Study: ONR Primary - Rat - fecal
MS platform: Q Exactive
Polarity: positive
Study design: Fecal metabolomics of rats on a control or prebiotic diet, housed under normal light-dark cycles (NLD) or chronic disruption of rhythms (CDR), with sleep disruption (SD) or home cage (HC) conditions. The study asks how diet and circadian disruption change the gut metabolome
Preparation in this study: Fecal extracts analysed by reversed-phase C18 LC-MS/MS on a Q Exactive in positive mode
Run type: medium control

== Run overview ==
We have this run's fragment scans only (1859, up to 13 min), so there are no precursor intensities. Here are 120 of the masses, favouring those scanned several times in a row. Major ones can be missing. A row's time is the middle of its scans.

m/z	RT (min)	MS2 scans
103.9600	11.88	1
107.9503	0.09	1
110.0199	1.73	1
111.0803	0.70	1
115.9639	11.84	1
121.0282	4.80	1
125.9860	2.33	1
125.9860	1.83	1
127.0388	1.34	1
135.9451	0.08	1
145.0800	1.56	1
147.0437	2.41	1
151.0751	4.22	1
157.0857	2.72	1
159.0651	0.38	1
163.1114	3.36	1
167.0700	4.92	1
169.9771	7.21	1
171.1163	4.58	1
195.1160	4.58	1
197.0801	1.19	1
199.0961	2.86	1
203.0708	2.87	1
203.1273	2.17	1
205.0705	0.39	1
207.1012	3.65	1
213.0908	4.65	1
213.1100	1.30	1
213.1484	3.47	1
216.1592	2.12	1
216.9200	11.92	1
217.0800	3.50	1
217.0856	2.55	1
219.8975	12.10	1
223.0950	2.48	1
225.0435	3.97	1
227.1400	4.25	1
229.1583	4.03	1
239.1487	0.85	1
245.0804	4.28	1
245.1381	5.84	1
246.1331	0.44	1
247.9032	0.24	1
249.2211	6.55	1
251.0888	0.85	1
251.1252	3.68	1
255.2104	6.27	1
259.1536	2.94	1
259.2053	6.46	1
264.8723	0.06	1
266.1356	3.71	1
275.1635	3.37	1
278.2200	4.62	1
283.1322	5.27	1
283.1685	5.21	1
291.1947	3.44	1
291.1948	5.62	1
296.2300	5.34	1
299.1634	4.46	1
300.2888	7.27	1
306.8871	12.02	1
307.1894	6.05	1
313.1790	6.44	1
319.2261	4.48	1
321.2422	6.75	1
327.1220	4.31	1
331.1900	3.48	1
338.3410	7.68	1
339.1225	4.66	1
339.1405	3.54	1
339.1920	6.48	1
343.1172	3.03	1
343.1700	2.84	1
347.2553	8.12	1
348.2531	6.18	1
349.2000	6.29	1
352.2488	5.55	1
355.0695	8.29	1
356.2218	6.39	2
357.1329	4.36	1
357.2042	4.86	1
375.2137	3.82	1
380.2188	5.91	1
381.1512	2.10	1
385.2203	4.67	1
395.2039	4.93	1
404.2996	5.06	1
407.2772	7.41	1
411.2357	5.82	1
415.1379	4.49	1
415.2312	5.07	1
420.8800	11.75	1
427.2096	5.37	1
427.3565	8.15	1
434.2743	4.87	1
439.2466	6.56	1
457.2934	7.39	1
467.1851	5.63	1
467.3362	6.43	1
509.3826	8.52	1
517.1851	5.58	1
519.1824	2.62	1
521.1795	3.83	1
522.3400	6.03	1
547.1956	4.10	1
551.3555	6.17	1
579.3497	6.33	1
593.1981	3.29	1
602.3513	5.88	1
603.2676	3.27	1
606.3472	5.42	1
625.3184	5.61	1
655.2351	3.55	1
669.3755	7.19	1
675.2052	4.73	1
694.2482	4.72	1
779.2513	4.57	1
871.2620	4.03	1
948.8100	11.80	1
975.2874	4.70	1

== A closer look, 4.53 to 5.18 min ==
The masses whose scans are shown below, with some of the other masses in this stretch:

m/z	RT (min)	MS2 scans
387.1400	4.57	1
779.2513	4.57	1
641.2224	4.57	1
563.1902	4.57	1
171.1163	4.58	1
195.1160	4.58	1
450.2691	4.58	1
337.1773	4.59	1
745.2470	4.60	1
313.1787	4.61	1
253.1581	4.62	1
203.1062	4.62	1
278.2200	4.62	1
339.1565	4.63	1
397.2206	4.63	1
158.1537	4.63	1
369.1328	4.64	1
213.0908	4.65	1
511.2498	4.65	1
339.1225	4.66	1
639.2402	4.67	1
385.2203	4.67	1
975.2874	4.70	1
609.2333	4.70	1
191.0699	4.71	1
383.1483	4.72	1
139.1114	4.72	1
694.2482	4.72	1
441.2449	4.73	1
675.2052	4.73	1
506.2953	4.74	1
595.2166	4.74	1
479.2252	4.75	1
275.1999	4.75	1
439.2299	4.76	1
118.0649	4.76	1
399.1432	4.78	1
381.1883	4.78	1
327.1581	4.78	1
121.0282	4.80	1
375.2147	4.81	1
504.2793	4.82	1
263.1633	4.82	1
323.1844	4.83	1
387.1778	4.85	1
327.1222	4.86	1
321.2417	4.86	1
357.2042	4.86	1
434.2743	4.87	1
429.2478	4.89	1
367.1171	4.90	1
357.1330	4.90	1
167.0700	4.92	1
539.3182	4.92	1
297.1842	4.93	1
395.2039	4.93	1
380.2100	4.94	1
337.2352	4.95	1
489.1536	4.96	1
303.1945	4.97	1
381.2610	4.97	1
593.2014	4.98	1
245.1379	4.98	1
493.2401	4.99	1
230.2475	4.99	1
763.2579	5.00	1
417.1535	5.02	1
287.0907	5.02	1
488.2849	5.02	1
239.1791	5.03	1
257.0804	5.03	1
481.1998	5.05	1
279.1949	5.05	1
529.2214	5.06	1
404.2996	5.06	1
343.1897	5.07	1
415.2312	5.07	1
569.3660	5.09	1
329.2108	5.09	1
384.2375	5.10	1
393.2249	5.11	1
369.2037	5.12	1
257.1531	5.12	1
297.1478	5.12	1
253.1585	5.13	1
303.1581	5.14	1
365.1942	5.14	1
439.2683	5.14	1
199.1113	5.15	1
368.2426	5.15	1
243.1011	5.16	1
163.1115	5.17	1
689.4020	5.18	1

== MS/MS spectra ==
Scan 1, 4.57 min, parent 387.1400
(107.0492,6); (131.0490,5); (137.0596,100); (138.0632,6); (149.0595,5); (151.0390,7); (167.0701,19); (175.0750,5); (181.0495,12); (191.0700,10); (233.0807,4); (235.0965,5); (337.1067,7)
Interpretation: Low-mass fragments fit 107.0492 C7H7O+. Ranked ion formulas (unconfirmed): C17H27N2O4S2+, score 0.17; C19H24NaO7+, score 0.10. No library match.

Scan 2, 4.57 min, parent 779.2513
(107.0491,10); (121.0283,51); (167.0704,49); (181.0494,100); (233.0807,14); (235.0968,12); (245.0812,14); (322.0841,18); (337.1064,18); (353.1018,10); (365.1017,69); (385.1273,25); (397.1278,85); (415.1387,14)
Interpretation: Low-mass fragments fit 167.0704 C9H11O3+, 107.0491 C7H7O+. No formula scored well. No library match.

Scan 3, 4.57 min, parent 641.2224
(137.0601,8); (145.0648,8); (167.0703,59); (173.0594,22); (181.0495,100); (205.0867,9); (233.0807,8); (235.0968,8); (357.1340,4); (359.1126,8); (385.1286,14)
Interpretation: Likely formula C33H36O13 ([M+H]+, ion C33H37O13+). Confidence 0.76. Likely class: Furanoid lignans.
Peak assignments: 385.1286 = C21H21O7+; 359.1126 = C19H19O7+; 357.1340 = C20H21O6+; 235.0968 = C13H15O4+; 233.0807 = C13H13O4+; 205.0867 = C12H13O3+; 181.0495 = C9H9O4+; 173.0594 = C11H9O2+; 167.0703 = C9H11O3+; 145.0648 = C10H9O+; 137.0601 = C8H9O2+

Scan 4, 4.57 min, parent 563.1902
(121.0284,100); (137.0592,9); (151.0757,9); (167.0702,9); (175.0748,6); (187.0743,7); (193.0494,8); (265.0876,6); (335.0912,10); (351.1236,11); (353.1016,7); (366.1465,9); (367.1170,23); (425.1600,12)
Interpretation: Low-mass fragments fit 151.0757 C9H11O2+. No formula scored well. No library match.

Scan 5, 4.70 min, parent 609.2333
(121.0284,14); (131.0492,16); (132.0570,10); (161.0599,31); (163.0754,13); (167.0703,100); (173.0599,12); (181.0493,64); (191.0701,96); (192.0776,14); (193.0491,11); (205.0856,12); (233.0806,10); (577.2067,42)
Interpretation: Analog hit: HDPP-syringaresinol | COc1cc(C(=O)C(CO)Oc2c(OC)cc(C3OCC4C(c5cc(OC)c(O)c(OC)c5)OCC34)cc2OC)cc(OC)c1O | [M+H]+ | delta -34.0055 | -H2O2. Formula C33H36O11, [M+H]+. Treat the relationship as a lead only.
Peak assignments: 233.0806 = C13H13O4+; 205.0856 = C12H13O3+; 192.0776 = C11H12O3+•; 191.0701 = C11H11O3+; 181.0493 = C9H9O4+; 173.0599 = C11H9O2+; 167.0703 = C9H11O3+; 163.0754 = C10H11O2+; 161.0599 = C10H9O2+; 131.0492 = C9H7O+

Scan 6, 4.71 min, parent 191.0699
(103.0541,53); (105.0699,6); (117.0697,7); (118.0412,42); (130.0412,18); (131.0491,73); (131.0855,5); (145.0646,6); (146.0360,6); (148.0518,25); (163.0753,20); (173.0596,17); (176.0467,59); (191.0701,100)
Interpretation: Composition C11H11O3+; not identified further. Confidence 1.00.
Peak assignments: 191.0701 = C11H11O3+ (precursor); 176.0467 = C10H8O3+•; 173.0596 = C11H9O2+ (H2O lost); 163.0753 = C10H11O2+ (CO lost); 148.0518 = C9H8O2+•; 145.0646 = C10H9O+ (CH2O2 lost); 131.0491 = C9H7O+ (C2H4O2 lost); 130.0412 = C9H6O+•; 118.0412 = C8H6O+•; 117.0697 = C9H9+ (C2H2O3 lost); 105.0699 = C8H9+ (C3H2O3 lost); 103.0541 = C8H7+ (C3H4O3 lost)

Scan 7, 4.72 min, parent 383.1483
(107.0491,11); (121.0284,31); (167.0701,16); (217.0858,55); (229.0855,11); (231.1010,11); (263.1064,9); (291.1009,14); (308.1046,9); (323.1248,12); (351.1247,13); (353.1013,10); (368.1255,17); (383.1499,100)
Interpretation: Composition C22H23O6+; not identified further. Confidence 0.98.
Peak assignments: 383.1499 = C22H23O6+ (precursor); 368.1255 = C21H20O6+•; 353.1013 = C20H17O6+ (C2H6 lost); 308.1046 = C19H16O4+•; 291.1009 = C19H15O3+ (C3H8O3 lost); 263.1064 = C18H15O2+; 231.1010 = C14H15O3+; 229.0855 = C14H13O3+; 217.0858 = C13H13O3+; 167.0701 = C9H11O3+; 121.0284 = C7H5O2+; 107.0491 = C7H7O+

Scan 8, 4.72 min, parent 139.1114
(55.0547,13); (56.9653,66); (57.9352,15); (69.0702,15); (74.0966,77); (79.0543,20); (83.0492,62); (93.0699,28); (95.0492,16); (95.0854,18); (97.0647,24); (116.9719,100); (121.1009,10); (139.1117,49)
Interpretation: Likely formula C9H14O ([M+H]+, ion C9H15O+).

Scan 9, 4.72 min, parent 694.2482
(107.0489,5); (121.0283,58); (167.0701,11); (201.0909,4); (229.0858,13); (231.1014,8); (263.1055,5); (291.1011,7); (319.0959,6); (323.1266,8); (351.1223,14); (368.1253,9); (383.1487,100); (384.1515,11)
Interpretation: Likely formula C36H36O13 ([M+NH4]+, ion C36H40NO13+). Confidence 0.93.
Peak assignments: 383.1487 = C22H23O6+; 351.1223 = C21H19O5+; 323.1266 = C20H19O4+; 319.0959 = C20H15O4+; 291.1011 = C19H15O3+; 231.1014 = C14H15O3+; 229.0858 = C14H13O3+; 201.0909 = C13H13O2+; 167.0701 = C9H11O3+; 121.0283 = C7H5O2+; 107.0489 = C7H7O+

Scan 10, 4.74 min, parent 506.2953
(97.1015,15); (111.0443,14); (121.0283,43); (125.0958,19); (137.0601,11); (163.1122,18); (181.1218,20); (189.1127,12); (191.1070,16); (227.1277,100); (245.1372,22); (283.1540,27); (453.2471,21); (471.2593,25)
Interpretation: Likely formula C24H40O10 ([M+NH4]+, ion C24H44NO10+). Confidence 0.85.
Peak assignments: 471.2593 = C24H39O9+ (H2O + NH3 lost); 453.2471 = C24H37O8+ (2 H2O + NH3 lost); 283.1540 = C15H23O5+; 227.1277 = C12H19O4+; 191.1070 = C12H15O2+; 189.1127 = C9H17O4+; 181.1218 = C11H17O2+; 163.1122 = C11H15O+; 137.0601 = C8H9O2+; 125.0958 = C8H13O+; 121.0283 = C7H5O2+; 111.0443 = C6H7O2+; 97.1015 = C7H13+

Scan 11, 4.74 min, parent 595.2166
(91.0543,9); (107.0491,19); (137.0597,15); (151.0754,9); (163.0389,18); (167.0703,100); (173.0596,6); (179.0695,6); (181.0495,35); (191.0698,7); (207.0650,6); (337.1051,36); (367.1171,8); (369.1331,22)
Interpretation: Composition C32H35O11+; not identified further. Confidence 0.94.
Peak assignments: 369.1331 = C21H21O6+; 367.1171 = C21H19O6+; 207.0650 = C11H11O4+; 191.0698 = C11H11O3+; 181.0495 = C9H9O4+; 179.0695 = C10H11O3+; 173.0596 = C11H9O2+; 167.0703 = C9H11O3+; 163.0389 = C9H7O3+; 151.0754 = C9H11O2+; 137.0597 = C8H9O2+; 107.0491 = C7H7O+; 91.0543 = C7H7+

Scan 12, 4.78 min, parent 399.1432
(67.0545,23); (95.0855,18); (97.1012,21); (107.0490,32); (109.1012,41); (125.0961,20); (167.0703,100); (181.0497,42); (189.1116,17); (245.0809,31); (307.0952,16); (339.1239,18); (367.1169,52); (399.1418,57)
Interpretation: Composition C22H23O7+; not identified further. Confidence 0.99.
Peak assignments: 399.1418 = C22H23O7+ (precursor); 367.1169 = C21H19O6+ (CH4O lost); 245.0809 = C14H13O4+; 181.0497 = C9H9O4+; 167.0703 = C9H11O3+; 125.0961 = C8H13O+; 109.1012 = C8H13+; 107.0490 = C7H7O+; 97.1012 = C7H13+; 95.0855 = C7H11+; 67.0545 = C5H7+
Chance of each structure: COc1cc(C=C2C(=O)OCC2Cc2cc(OC)c(O)c(OC)c2)cc(OC)c1O as [M+H-H2O]+ (in silico) (0.08); Ciwujiatone, COc1cc(C(=O)C2COC(c3cc(OC)c(O)c(OC)c3)C2CO)cc(OC)c1O as [M+H-2H2O]+ (0.07); something else (0.85)

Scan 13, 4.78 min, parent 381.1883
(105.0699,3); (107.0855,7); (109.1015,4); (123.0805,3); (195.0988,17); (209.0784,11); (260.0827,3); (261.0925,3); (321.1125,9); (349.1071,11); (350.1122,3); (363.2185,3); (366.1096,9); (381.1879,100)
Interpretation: Low-mass fragments fit 123.0805 C8H11O+, 109.1015 C8H13+, 107.0855 C8H11+, 105.0699 C8H9+. No formula scored well. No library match.

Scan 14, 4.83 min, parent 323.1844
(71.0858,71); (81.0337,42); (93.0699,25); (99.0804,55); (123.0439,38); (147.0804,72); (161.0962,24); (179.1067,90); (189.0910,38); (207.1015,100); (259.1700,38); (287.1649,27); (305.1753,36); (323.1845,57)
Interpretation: Composition C18H27O5+; not identified further. Confidence 1.00.
Peak assignments: 323.1845 = C18H27O5+ (precursor); 305.1753 = C18H25O4+ (H2O lost); 287.1649 = C18H23O3+ (2 H2O lost); 259.1700 = C17H23O2+ (CH2O2 + H2O lost); 207.1015 = C12H15O3+; 189.0910 = C12H13O2+; 179.1067 = C11H15O2+; 161.0962 = C11H13O+; 147.0804 = C10H11O+; 123.0439 = C7H7O2+; 99.0804 = C6H11O+; 93.0699 = C7H9+; 81.0337 = C5H5O+; 71.0858 = C5H11+

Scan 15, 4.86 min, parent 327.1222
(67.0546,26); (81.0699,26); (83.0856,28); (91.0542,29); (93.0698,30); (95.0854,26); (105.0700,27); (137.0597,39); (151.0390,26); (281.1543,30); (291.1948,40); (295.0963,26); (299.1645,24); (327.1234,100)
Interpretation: Composition C19H19O5+; not identified further. Confidence 0.99.
Peak assignments: 327.1234 = C19H19O5+ (precursor); 295.0963 = C18H15O4+ (CH4O lost); 151.0390 = C8H7O3+; 137.0597 = C8H9O2+; 105.0700 = C8H9+; 95.0854 = C7H11+; 93.0698 = C7H9+; 91.0542 = C7H7+; 83.0856 = C6H11+; 81.0699 = C6H9+; 67.0546 = C5H7+

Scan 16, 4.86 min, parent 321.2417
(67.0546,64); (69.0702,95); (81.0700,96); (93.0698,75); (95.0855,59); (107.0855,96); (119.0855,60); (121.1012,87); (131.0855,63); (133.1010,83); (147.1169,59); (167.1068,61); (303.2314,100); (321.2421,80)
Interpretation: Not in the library, but it fragments like FA 20:3 offset by +13.9793 = +O -H2. Formula C20H32O3, [M+H]+. The scaffold is a hypothesis.
Peak assignments: 321.2421 = C20H33O3+ (precursor); 303.2314 = C20H31O2+ (H2O lost); 167.1068 = C10H15O2+; 147.1169 = C11H15+; 133.1010 = C10H13+; 131.0855 = C10H11+; 121.1012 = C9H13+; 119.0855 = C9H11+; 107.0855 = C8H11+; 95.0855 = C7H11+; 93.0698 = C7H9+; 81.0700 = C6H9+; 69.0702 = C5H9+; 67.0546 = C5H7+

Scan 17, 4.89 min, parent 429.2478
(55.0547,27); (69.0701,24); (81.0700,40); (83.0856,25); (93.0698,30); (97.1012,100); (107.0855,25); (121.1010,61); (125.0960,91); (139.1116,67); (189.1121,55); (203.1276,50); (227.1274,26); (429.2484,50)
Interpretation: Composition C22H37O8+; not identified further. Confidence 0.98.
Peak assignments: 429.2484 = C22H37O8+ (precursor); 227.1274 = C12H19O4+; 203.1276 = C10H19O4+; 189.1121 = C9H17O4+; 139.1116 = C9H15O+; 125.0960 = C8H13O+; 121.1010 = C9H13+; 107.0855 = C8H11+; 97.1012 = C7H13+; 93.0698 = C7H9+; 83.0856 = C6H11+; 81.0700 = C6H9+; 69.0701 = C5H9+; 55.0547 = C4H7+

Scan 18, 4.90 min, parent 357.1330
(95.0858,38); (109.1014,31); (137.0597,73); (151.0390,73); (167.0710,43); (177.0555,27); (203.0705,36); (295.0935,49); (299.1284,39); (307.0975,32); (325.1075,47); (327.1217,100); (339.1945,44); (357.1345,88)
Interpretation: Tentative composition C20H21O6+. Confidence 0.59.
Peak assignments: 357.1345 = C20H21O6+ (precursor); 327.1217 = C19H19O5+ (CH2O lost); 325.1075 = C19H17O5+ (CH4O lost); 307.0975 = C19H15O4+; 299.1284 = C18H19O4+ (C2H2O2 lost); 203.0705 = C12H11O3+; 177.0555 = C10H9O3+; 167.0710 = C9H11O3+; 151.0390 = C8H7O3+; 137.0597 = C8H9O2+; 109.1014 = C8H13+; 95.0858 = C7H11+
Chance of each structure for C20H20O6 [M+H]+: Balanophonin, COc1cc(C2Oc3c(OC)cc(C=CC=O)cc3C2CO)ccc1O (0.06); CC1CC2C(=O)C=C3OCOC34Oc3cc5c(cc3C(C1C)C24)OCO5 (0.04); something else (0.90)

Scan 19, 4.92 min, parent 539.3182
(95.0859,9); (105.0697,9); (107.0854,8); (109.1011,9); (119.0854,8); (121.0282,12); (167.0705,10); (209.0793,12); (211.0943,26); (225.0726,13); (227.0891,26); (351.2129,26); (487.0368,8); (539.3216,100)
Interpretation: Ranked ion formulas (unconfirmed): C27H48NaO9+, score 0.55. Top candidate: [M+Na]+ of C27H48O9. Assuming C27H48NaO9+: peaks explained: 351.2129 C18H32NaO5+, 227.0891 C9H16NaO5+, 225.0726 C9H14NaO5+, 211.0943 C9H16NaO4+, 209.0793 C9H14NaO4+, 167.0705 C9H11O3+, 121.0282 C7H5O2+, 119.0854 C9H11+, 109.1011 C8H13+, 107.0854 C8H11+, 105.0697 C8H9+, 95.0859 C7H11+. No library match.

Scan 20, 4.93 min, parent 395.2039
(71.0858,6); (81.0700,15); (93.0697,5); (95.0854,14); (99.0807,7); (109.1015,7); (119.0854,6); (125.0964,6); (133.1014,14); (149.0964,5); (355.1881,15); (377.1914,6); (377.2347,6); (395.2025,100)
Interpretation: Tentative composition C19H32NaO7+. This ion alone may not settle the call. Confidence 0.59.
Peak assignments: 395.2025 = C19H32NaO7+ (precursor); 149.0964 = C10H13O+; 133.1014 = C10H13+; 125.0964 = C8H13O+; 119.0854 = C9H11+; 109.1015 = C8H13+; 99.0807 = C6H11O+; 95.0854 = C7H11+; 93.0697 = C7H9+; 81.0700 = C6H9+; 71.0858 = C5H11+

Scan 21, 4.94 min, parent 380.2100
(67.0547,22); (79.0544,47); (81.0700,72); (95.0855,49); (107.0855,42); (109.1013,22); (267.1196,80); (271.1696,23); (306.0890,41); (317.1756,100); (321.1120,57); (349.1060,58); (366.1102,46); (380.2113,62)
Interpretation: Low-mass fragments fit 109.1013 C8H13+, 107.0855 C8H11+, 95.0855 C7H11+, 81.0700 C6H9+, 79.0544 C6H7+, 67.0547 C5H7+. No formula scored well. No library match.

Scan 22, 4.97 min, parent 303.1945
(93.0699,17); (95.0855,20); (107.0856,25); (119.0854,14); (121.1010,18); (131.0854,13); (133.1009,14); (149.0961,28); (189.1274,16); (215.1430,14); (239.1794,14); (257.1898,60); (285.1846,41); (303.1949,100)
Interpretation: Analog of pinusolidic acid (C=C1CCC2C(C)(C(=O)O)CCCC2(C)C1CCC1=CCOC1=O); mass difference -30.0106, -CH2O. Likely C19H26O3, observed as [M+H]+. Treat the relationship as a lead only.
Peak assignments: 303.1949 = C19H27O3+ (precursor); 285.1846 = C19H25O2+ (H2O lost); 257.1898 = C18H25O+ (CH2O2 lost); 239.1794 = C18H23+ (CH2O2 + H2O lost); 189.1274 = C13H17O+; 149.0961 = C10H13O+; 133.1009 = C10H13+; 131.0854 = C10H11+; 121.1010 = C9H13+; 119.0854 = C9H11+; 107.0856 = C8H11+; 95.0855 = C7H11+; 93.0699 = C7H9+

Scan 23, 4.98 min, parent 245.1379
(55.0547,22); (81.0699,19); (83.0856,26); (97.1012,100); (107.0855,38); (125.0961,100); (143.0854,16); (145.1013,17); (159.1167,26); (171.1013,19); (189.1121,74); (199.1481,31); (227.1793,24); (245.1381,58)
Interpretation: Composition C12H21O5+; not identified further. Confidence 1.00.
Peak assignments: 245.1381 = C12H21O5+ (precursor); 189.1121 = C9H17O4+ (C3H4O lost); 171.1013 = C9H15O3+ (C3H6O2 lost); 145.1013 = C11H13+; 143.0854 = C11H11+; 125.0961 = C8H13O+; 107.0855 = C8H11+; 97.1012 = C7H13+; 83.0856 = C6H11+; 81.0699 = C6H9+; 55.0547 = C4H7+

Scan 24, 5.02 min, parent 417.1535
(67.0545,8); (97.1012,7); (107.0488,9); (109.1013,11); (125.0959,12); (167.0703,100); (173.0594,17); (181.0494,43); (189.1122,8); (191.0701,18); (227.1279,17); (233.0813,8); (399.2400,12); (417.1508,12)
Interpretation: Composition C22H25O8+; not identified further. Confidence 0.98. Likely class: Furanoid lignans.
Peak assignments: 417.1508 = C22H25O8+ (precursor); 233.0813 = C13H13O4+; 227.1279 = C12H19O4+; 191.0701 = C11H11O3+; 189.1122 = C9H17O4+; 181.0494 = C9H9O4+; 173.0594 = C11H9O2+; 167.0703 = C9H11O3+; 125.0959 = C8H13O+; 109.1013 = C8H13+; 107.0488 = C7H7O+; 97.1012 = C7H13+; 67.0545 = C5H7+

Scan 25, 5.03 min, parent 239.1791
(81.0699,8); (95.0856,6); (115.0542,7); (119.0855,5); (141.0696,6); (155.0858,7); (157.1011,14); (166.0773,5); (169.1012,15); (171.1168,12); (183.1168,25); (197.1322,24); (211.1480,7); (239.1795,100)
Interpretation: Composition C18H23+; not identified further. Confidence 0.98.
Peak assignments: 239.1795 = C18H23+ (precursor); 211.1480 = C16H19+ (C2H4 lost); 197.1322 = C15H17+ (C3H6 lost); 183.1168 = C14H15+ (C4H8 lost); 171.1168 = C13H15+ (C5H8 lost); 169.1012 = C13H13+ (C5H10 lost); 157.1011 = C12H13+ (C6H10 lost); 155.0858 = C12H11+ (C6H12 lost); 141.0696 = C11H9+ (C7H14 lost); 119.0855 = C9H11+; 115.0542 = C9H7+; 95.0856 = C7H11+; 81.0699 = C6H9+

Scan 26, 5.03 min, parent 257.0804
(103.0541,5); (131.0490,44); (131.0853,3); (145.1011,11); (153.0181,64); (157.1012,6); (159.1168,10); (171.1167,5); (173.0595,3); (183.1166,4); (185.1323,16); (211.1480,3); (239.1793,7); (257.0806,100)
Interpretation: Likely formula C15H12O4 ([M+H]+, ion C15H13O4+). Confidence 0.98.
Peak assignments: 257.0806 = C15H13O4+ (precursor); 173.0595 = C11H9O2+ (C4H4O2 lost); 157.1012 = C12H13+ (C3O4 lost); 153.0181 = C7H5O4+; 131.0490 = C9H7O+; 103.0541 = C8H7+
Chance of each structure for C15H12O4 [M+H]+: Pinocembrin, O=C1CC(c2ccccc2)Oc2cc(O)cc(O)c21 (0.49); Pinocembrin chalcone, O=C(C=Cc1ccccc1)c1c(O)cc(O)cc1O (0.08); something else (0.43)

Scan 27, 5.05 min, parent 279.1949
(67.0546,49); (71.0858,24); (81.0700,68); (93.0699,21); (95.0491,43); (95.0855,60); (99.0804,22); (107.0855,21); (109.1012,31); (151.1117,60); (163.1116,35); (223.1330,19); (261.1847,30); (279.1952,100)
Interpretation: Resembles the [M+H]+ spectrum of FA 18:3;O (m/z 295.2268); the precursor differs by -CH4. So [M+H]+ of C17H26O3. Treat the relationship as a lead only.
Peak assignments: 279.1952 = C17H27O3+ (precursor); 261.1847 = C17H25O2+ (H2O lost); 163.1116 = C11H15O+; 151.1117 = C10H15O+; 109.1012 = C8H13+; 107.0855 = C8H11+; 99.0804 = C6H11O+; 95.0855 = C7H11+; 95.0491 = C6H7O+; 93.0699 = C7H9+; 81.0700 = C6H9+; 71.0858 = C5H11+; 67.0546 = C5H7+

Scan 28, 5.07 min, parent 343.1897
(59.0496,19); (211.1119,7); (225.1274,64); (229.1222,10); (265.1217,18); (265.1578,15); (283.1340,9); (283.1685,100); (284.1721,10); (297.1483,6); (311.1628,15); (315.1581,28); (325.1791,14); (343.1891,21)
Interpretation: Composition C21H27O4+; not identified further. Confidence 1.00. Likely class: Prenol lipids.
Peak assignments: 343.1891 = C21H27O4+ (precursor); 325.1791 = C21H25O3+ (H2O lost); 315.1581 = C19H23O4+ (C2H4 lost); 297.1483 = C19H21O3+ (C2H6O lost); 283.1685 = C19H23O2+ (C2H4O2 lost); 265.1578 = C19H21O+ (C2H6O3 lost); 265.1217 = C18H17O2+; 229.1222 = C15H17O2+; 225.1274 = C16H17O+; 211.1119 = C15H15O+; 59.0496 = C3H7O+

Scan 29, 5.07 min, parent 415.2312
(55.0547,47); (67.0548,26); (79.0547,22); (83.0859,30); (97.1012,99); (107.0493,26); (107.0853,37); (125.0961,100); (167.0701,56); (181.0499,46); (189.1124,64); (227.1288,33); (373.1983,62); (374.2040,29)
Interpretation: Composition C21H35O8+; not identified further. Confidence 0.94.
Peak assignments: 189.1124 = C9H17O4+; 181.0499 = C9H9O4+; 167.0701 = C9H11O3+; 125.0961 = C8H13O+; 107.0853 = C8H11+; 107.0493 = C7H7O+; 97.1012 = C7H13+; 83.0859 = C6H11+; 79.0547 = C6H7+; 67.0548 = C5H7+; 55.0547 = C4H7+

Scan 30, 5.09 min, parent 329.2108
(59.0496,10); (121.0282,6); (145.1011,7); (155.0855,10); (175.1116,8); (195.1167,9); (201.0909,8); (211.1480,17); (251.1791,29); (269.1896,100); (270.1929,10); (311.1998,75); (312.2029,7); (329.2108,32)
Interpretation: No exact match. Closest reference: 9-hydroxy-7-(2-hydroxypropan-2-yl)-1,4a-dimethyl-2,3,4,9,10,10a-hexahydrophenanthrene-1-carboxylic acid, CC(C)(O)c1ccc2c(c1)C(O)CC1C(C)(C(=O)O)CCCC21C ([M+H-H2O]+ 315.1955), shifted by +14.0157 (+CH2). Ion formula C21H29O3+. Most simply one more CH2 (methylated form or homolog), position undetermined. The scaffold is a hypothesis.
Peak assignments: 329.2108 = C21H29O3+ (precursor); 311.1998 = C21H27O2+ (H2O lost); 269.1896 = C19H25O+ (C2H4O2 lost); 251.1791 = C19H23+ (C2H6O3 lost); 211.1480 = C16H19+; 195.1167 = C15H15+; 175.1116 = C12H15O+; 155.0855 = C12H11+; 145.1011 = C11H13+; 59.0496 = C3H7O+

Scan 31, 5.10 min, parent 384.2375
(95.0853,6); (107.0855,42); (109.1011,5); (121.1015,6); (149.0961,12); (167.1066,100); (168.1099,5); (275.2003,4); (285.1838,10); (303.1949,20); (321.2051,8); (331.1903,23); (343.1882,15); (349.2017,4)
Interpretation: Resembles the [M+NH4]+ spectrum of 9-hydroxy-7-(2-hydroxypropan-2-yl)-1,4a-dimethyl-2,3,4,9,10,10a-hexahydrophenanthrene-1-carboxylic acid (CC(C)(O)c1ccc2c(c1)C(O)CC1C(C)(C(=O)O)CCCC21C, m/z 350.2326); the precursor differs by +H2O2. Formula C20H30O6, [M+NH4]+. Treat the relationship as a lead only.
Peak assignments: 331.1903 = C20H27O4+ (2 H2O + NH3 lost); 321.2051 = C19H29O4+ (CH5NO2 lost); 303.1949 = C19H27O3+; 285.1838 = C19H25O2+; 275.2003 = C18H27O2+; 167.1066 = C10H15O2+; 149.0961 = C10H13O+; 121.1015 = C9H13+; 109.1011 = C8H13+; 107.0855 = C8H11+; 95.0853 = C7H11+

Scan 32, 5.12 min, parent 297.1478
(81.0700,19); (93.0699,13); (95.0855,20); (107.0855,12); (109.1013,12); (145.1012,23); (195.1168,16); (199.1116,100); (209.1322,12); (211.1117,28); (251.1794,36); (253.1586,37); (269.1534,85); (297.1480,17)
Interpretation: Composition C19H21O3+; not identified further. Confidence 1.00.
Peak assignments: 297.1480 = C19H21O3+ (precursor); 269.1534 = C18H21O2+ (CO lost); 253.1586 = C18H21O+ (CO2 lost); 211.1117 = C15H15O+ (C4H6O2 lost); 209.1322 = C16H17+ (C3H4O3 lost); 199.1116 = C14H15O+ (C5H6O2 lost); 195.1168 = C15H15+; 145.1012 = C11H13+; 109.1013 = C8H13+; 107.0855 = C8H11+; 95.0855 = C7H11+; 93.0699 = C7H9+; 81.0700 = C6H9+

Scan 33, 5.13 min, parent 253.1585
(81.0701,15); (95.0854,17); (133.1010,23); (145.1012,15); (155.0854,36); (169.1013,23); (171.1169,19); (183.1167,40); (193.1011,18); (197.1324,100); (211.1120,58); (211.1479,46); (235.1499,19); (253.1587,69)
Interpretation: Composition C18H21O+; not identified further. Confidence 1.00.
Peak assignments: 253.1587 = C18H21O+ (precursor); 211.1479 = C16H19+ (C2H2O lost); 211.1120 = C15H15O+ (C3H6 lost); 197.1324 = C15H17+ (C3H4O lost); 193.1011 = C15H13+ (C3H8O lost); 183.1167 = C14H15+ (C4H6O lost); 171.1169 = C13H15+ (C5H6O lost); 169.1013 = C13H13+ (C5H8O lost); 155.0854 = C12H11+ (C6H10O lost); 145.1012 = C11H13+; 133.1010 = C10H13+; 95.0854 = C7H11+; 81.0701 = C6H9+

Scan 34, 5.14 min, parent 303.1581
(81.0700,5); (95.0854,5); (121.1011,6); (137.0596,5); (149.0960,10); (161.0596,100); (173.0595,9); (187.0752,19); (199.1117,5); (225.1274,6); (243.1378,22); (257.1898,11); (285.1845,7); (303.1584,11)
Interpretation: Composition C18H23O4+; not identified further. Confidence 0.99.
Peak assignments: 303.1584 = C18H23O4+ (precursor); 243.1378 = C16H19O2+ (C2H4O2 lost); 225.1274 = C16H17O+ (C2H6O3 lost); 199.1117 = C14H15O+; 187.0752 = C12H11O2+; 173.0595 = C11H9O2+; 161.0596 = C10H9O2+; 149.0960 = C10H13O+; 137.0596 = C8H9O2+; 121.1011 = C9H13+; 95.0854 = C7H11+; 81.0700 = C6H9+

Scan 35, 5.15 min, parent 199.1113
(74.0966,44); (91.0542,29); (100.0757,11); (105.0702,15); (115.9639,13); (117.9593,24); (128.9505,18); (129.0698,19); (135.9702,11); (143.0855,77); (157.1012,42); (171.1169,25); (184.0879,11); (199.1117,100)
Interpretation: Composition C14H15O+; not identified further. Confidence 0.99.
Peak assignments: 199.1117 = C14H15O+ (precursor); 184.0879 = C13H12O+•; 171.1169 = C13H15+ (CO lost); 157.1012 = C12H13+ (C2H2O lost); 143.0855 = C11H11+ (C3H4O lost); 129.0698 = C10H9+ (C4H6O lost); 105.0702 = C8H9+ (C6H6O lost); 91.0542 = C7H7+

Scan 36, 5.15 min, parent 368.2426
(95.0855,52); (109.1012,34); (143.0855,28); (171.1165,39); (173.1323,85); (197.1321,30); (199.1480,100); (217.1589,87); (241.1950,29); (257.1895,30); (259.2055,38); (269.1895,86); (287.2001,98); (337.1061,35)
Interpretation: Likely formula C20H30O5 ([M+NH4]+, ion C20H34NO5+). Confidence 0.98.
Peak assignments: 287.2001 = C19H27O2+; 269.1895 = C19H25O+; 259.2055 = C18H27O+; 257.1895 = C18H25O+; 241.1950 = C18H25+; 217.1589 = C15H21O+; 199.1480 = C15H19+; 197.1321 = C15H17+; 173.1323 = C13H17+; 171.1165 = C13H15+; 143.0855 = C11H11+; 109.1012 = C8H13+; 95.0855 = C7H11+

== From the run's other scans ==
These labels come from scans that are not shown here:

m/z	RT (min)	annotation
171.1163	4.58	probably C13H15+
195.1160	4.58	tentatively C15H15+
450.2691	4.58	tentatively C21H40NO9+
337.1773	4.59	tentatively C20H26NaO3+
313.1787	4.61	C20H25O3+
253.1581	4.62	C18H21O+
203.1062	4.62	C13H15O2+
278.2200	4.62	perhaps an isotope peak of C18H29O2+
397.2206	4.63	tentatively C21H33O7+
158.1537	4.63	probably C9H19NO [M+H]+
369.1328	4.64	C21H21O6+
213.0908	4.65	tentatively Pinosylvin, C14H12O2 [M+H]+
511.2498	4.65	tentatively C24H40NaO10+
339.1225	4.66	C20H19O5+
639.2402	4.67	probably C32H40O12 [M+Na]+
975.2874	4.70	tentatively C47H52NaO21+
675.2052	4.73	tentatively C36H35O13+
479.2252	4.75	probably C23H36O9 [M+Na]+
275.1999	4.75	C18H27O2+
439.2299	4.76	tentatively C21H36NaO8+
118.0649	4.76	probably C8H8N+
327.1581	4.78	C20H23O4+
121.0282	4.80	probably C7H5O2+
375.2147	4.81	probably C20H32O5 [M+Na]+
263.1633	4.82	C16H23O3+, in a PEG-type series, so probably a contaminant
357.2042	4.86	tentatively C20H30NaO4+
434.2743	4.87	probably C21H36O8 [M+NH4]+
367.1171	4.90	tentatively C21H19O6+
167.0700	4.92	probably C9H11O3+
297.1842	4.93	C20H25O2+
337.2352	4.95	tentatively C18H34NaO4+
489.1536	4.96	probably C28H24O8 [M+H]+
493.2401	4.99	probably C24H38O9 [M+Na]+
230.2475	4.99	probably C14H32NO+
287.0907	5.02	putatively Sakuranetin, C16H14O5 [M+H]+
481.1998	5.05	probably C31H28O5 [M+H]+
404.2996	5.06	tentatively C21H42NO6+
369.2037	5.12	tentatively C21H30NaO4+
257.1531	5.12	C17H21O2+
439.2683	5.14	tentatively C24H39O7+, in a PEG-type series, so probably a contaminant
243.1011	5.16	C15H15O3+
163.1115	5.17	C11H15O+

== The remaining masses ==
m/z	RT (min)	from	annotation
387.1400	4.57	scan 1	unknown
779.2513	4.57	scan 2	unknown
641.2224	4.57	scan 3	probably C33H36O13 [M+H]+
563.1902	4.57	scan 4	unknown
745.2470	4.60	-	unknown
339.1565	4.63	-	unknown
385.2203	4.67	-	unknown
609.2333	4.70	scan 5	probably C33H36O11 [M+H]+
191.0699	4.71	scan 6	C11H11O3+
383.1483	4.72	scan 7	C22H23O6+
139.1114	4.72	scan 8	probably C9H14O [M+H]+
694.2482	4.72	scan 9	probably C36H36O13 [M+NH4]+
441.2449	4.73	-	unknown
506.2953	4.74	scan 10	probably C24H40O10 [M+NH4]+
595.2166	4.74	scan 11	C32H35O11+
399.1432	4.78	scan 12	C22H23O7+
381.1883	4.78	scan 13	unknown
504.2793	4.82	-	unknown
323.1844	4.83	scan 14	C18H27O5+
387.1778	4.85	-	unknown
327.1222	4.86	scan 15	C19H19O5+
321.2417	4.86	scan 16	probably C20H32O3 [M+H]+
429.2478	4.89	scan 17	C22H37O8+
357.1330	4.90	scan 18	tentatively C20H21O6+
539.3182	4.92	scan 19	unknown
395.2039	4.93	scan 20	tentatively C19H32NaO7+
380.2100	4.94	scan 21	unknown
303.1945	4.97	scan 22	probably C19H26O3 [M+H]+
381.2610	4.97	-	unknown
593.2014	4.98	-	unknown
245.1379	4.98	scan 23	C12H21O5+
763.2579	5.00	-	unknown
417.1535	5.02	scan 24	C22H25O8+
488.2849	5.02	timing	probably [M+NH4]+ of the molecule that gives 493.2401 (C24H38O9)
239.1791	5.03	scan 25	C18H23+
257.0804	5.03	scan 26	probably C15H12O4 [M+H]+
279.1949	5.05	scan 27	probably C17H26O3 [M+H]+
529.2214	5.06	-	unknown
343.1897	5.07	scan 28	C21H27O4+
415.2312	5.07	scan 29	C21H35O8+
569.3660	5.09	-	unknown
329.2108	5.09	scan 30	C21H29O3+
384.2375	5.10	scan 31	probably C20H30O6 [M+NH4]+
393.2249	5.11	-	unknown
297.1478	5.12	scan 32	C19H21O3+
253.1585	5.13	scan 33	C18H21O+
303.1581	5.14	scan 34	C18H23O4+
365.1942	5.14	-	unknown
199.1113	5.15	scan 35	C14H15O+
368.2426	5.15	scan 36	probably C20H30O5 [M+NH4]+
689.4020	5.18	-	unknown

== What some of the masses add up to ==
- At 4.99 min, 2 masses probably come from one molecule, C24H38O9: 493.2401 [M+Na]+ and 488.2849 [M+NH4]+.